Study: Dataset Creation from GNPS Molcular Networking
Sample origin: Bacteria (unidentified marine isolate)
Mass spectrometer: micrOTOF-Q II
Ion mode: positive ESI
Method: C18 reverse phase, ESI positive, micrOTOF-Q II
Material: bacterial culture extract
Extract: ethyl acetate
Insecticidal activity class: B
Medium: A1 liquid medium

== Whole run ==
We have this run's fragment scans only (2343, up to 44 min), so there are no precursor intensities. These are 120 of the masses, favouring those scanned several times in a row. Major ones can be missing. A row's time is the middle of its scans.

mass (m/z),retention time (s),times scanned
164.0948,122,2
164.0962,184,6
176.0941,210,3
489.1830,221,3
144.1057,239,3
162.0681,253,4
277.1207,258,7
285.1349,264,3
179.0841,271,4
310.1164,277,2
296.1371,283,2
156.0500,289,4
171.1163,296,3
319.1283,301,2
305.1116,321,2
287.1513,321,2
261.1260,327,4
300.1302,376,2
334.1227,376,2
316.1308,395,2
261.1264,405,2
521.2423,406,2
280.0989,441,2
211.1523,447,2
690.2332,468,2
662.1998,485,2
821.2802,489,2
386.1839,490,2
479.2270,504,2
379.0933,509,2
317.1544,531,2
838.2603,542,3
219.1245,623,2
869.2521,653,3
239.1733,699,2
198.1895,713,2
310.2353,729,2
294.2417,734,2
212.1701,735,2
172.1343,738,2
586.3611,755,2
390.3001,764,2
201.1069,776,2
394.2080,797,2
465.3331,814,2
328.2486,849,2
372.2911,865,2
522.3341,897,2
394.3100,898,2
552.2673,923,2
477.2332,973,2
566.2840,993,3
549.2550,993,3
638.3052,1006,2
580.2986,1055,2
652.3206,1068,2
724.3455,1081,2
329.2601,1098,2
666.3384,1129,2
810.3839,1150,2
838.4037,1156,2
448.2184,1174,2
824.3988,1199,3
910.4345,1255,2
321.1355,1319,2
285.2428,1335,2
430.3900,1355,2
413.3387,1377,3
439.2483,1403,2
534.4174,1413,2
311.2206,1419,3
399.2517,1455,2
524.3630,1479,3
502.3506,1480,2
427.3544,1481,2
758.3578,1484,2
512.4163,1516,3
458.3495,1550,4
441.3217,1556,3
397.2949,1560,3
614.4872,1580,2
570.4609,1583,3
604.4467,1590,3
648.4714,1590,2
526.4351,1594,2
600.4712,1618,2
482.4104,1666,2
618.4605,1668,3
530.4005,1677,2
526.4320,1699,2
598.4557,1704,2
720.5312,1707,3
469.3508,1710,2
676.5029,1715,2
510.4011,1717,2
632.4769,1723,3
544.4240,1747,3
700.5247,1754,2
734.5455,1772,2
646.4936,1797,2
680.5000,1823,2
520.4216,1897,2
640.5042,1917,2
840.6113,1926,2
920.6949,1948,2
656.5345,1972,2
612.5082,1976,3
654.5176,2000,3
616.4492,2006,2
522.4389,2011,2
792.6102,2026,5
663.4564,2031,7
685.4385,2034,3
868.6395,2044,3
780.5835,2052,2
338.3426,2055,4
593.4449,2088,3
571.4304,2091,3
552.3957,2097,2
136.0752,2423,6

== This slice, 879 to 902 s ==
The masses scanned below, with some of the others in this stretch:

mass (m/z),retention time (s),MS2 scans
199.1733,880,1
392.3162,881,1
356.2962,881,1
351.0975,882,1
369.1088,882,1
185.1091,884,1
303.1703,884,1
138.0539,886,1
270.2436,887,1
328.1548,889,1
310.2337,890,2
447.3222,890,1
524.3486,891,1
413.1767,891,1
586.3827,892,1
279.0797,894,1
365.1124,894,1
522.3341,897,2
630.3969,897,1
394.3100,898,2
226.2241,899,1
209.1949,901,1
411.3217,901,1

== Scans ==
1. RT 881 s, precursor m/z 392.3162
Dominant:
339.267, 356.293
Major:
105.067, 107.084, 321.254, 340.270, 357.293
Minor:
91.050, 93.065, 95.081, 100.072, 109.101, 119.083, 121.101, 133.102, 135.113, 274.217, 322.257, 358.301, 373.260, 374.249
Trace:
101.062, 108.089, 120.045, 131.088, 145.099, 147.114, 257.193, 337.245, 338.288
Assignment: Ion C24H42NO3+, likely [M+H]+ of C24H41NO3; structure open. Estimated probability 0.97. Likely class: Steroids and steroid derivatives.
Ranked candidates for C24H41NO3 [M+H]+:
  0.12 CC(CCC(N)=O)C1CCC2C3CCC4CC(O)CCC4(C)C3CC(O)C12C
  0.11 CC(CCC(N)=O)C1CCC2C3C(O)CC4CC(O)CCC4(C)C3CCC12C
  0.04 CC(CCC(N)=O)C1CCC2C3CC(O)C4CC(O)CCC4(C)C3CCC12C (in silico)
  0.73 not listed
Peaks:
  107.084 = C8H11+
  109.101 = C8H13+
  119.083 = C9H11+
  121.101 = C9H13+
  133.102 = C10H13+
  274.217 = C18H28NO+
  321.254 = C24H33+
  339.267 = C24H35O+
  356.293 = C24H38NO+

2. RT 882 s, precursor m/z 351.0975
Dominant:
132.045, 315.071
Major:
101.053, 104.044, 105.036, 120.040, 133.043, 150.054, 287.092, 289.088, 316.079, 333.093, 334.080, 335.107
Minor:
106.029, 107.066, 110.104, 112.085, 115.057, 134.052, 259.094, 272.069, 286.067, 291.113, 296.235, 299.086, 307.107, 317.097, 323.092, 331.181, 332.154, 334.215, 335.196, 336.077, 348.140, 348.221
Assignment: Composition C19H15N2O5+; not identified further. Another ion of the same compound would help confirm this.

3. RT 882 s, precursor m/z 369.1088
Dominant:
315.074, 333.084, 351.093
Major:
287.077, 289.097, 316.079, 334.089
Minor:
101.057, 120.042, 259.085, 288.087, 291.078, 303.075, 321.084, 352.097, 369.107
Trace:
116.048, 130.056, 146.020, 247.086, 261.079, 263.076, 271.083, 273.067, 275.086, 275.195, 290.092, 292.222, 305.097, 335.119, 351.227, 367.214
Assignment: Ion C19H17N2O6+, likely [M+H]+ of C19H16N2O6; structure open. Estimated probability 0.95.
Peaks:
  259.085 = C17H11N2O+
  288.087 = C15H14NO5+
  289.097 = C18H13N2O2+
  291.078 = C17H11N2O3+
  303.075 = C18H11N2O3+
  315.074 = C19H11N2O3+
  321.084 = C18H13N2O4+
  333.084 = C19H13N2O4+
  351.093 = C19H15N2O5+
  369.107 = C19H17N2O6+ (precursor)

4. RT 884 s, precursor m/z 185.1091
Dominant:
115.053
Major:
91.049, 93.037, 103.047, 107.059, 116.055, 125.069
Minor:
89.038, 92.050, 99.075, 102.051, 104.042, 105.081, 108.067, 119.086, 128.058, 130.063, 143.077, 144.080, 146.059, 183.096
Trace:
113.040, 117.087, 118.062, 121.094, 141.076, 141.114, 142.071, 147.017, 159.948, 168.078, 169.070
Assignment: Best ion formula, uncertain: C12H13N2+. Some main peaks are unassigned, so the spectrum may be mixed.

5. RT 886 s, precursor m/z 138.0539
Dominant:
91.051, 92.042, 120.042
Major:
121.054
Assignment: Composition C7H8NO2+; not identified further. Some main peaks are unassigned, so the spectrum may be mixed.

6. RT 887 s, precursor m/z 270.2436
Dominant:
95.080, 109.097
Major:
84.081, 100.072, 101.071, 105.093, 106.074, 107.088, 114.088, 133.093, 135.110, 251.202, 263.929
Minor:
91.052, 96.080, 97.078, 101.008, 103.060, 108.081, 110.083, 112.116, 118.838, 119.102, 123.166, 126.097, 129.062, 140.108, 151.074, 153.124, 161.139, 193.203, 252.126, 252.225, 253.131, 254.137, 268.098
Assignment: Best ion formula, uncertain: C16H32NO2+. Some main peaks are unassigned, so the spectrum may be mixed.

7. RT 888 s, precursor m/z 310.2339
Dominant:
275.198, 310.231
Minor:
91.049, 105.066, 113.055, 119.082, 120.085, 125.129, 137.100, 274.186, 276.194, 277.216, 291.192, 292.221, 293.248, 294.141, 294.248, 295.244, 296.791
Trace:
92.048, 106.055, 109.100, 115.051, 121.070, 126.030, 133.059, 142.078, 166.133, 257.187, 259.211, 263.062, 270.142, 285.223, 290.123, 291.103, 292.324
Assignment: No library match. Formula: undetermined. Neutral losses: H2O to 292.221, H2O + NH3 to 275.198.

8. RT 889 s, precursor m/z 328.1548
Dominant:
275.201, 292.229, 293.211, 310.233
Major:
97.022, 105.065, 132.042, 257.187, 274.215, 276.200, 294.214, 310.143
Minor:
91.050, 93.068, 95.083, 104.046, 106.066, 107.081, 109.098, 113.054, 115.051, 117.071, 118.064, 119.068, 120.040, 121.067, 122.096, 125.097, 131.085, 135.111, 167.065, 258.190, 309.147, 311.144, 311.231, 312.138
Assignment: Best ion formula, uncertain: C19H22NO4+. Some main peaks are unassigned, so the spectrum may be mixed.

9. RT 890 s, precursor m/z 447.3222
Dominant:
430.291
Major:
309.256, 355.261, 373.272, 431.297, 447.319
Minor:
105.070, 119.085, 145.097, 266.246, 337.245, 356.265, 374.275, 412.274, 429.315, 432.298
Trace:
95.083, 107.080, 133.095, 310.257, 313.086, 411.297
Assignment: Ion C26H43N2O4+, likely [M+H]+ of C26H42N2O4; structure open. Estimated probability 0.86.
Ranked candidates for C26H42N2O4 [M+H]+:
  0.18 CC(CCC(=O)NCC(N)=O)C1CCC2C3CCC4CC(O)CCC4(C)C3CC(=O)C12C (in silico)
  0.82 not listed
Peaks:
  105.070 = C8H9+
  119.085 = C9H11+
  145.097 = C6H13N2O2+
  266.246 = C17H32NO+
  309.256 = C23H33+
  337.245 = C19H33N2O3+
  373.272 = C24H37O3+
  430.291 = C26H40NO4+
  447.319 = C26H43N2O4+ (precursor)

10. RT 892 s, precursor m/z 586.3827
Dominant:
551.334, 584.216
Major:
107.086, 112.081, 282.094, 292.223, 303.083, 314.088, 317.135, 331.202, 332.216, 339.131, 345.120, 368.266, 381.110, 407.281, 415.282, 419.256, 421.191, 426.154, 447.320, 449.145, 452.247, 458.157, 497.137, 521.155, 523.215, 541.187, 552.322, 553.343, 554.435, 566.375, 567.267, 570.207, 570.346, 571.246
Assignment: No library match. Formula: undetermined. Neutral losses: HF to 566.375. Small ions: 107.086 C8H11+.

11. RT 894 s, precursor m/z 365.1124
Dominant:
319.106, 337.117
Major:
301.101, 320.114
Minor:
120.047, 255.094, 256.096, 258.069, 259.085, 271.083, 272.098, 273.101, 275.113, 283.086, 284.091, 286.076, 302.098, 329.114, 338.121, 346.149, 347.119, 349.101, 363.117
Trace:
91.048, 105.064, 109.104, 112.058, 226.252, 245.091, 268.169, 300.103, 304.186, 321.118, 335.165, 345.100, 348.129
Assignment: Best ion formula, uncertain: C20H17N2O5+. Estimated probability 0.65.
Ranked candidates for C20H16N2O5 [M+H]+:
  0.20 COc1cc(-c2nc(C(=O)O)cc3c2[nH]c2ccccc23)cc(OC)c1O
  0.80 not listed
Peaks:
  256.096 = C15H14NO3+
  259.085 = C17H11N2O+
  271.083 = C18H11N2O+
  273.101 = C18H13N2O+
  283.086 = C19H11N2O+
  284.091 = C16H14NO4+
  319.106 = C19H15N2O3+
  337.117 = C19H17N2O4+

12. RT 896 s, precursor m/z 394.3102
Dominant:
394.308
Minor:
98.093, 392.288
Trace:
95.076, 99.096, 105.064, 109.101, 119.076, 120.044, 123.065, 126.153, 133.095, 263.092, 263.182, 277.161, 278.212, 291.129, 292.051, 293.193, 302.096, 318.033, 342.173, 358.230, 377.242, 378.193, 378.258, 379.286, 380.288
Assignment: Best ion formula, uncertain: C27H40NO+. A better scan would help confirm this.

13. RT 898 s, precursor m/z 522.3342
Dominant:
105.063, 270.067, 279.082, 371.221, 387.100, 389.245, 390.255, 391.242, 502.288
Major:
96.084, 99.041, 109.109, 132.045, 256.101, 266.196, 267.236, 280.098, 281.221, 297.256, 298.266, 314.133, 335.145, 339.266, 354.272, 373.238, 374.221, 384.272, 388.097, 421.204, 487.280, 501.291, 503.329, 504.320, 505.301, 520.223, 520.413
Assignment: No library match. Formula: undetermined. Neutral losses: NH3 to 505.301, H2O to 504.320.

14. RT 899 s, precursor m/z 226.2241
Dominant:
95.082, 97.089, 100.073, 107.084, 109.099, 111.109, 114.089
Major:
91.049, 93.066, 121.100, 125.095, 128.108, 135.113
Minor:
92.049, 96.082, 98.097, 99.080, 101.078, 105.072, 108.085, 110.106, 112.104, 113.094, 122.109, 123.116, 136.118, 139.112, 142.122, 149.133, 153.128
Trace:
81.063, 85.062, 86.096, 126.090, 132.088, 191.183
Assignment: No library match. Formula: undetermined.

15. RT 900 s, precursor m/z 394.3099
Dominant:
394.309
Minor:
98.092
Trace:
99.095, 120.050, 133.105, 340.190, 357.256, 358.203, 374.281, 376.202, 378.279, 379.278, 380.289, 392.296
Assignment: Ion C27H40NO+, likely [M+H]+ of C27H39NO; structure open.

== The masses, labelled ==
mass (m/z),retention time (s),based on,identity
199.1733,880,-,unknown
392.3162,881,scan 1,probably C24H41NO3 [M+H]+
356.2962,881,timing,probably [M+H-2H2O]+ of the molecule that gives 392.3162 (C24H41NO3)
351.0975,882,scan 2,probably C19H15N2O5+
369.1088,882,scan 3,probably C19H16N2O6 [M+H]+
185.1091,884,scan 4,tentatively C12H13N2+ (the spectrum may be mixed)
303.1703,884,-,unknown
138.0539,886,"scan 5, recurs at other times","probably C7H8NO2+ (the spectrum may be mixed) (perhaps background, or a peak's tail)"
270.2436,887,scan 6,tentatively C16H32NO2+ (the spectrum may be mixed)
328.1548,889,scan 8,tentatively C19H22NO4+ (the spectrum may be mixed)
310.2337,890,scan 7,unknown
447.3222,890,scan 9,probably C26H42N2O4 [M+H]+
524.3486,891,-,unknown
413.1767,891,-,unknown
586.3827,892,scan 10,unknown
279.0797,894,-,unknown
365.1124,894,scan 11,tentatively C20H17N2O5+
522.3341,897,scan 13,unknown
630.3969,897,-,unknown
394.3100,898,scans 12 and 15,probably C27H39NO [M+H]+
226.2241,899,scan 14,unknown
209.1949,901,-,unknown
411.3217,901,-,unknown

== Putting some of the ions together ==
- At 881 s, 2 masses probably come from one molecule, C24H41NO3: 392.3162 [M+H]+ and 356.2962 [M+H-2H2O]+.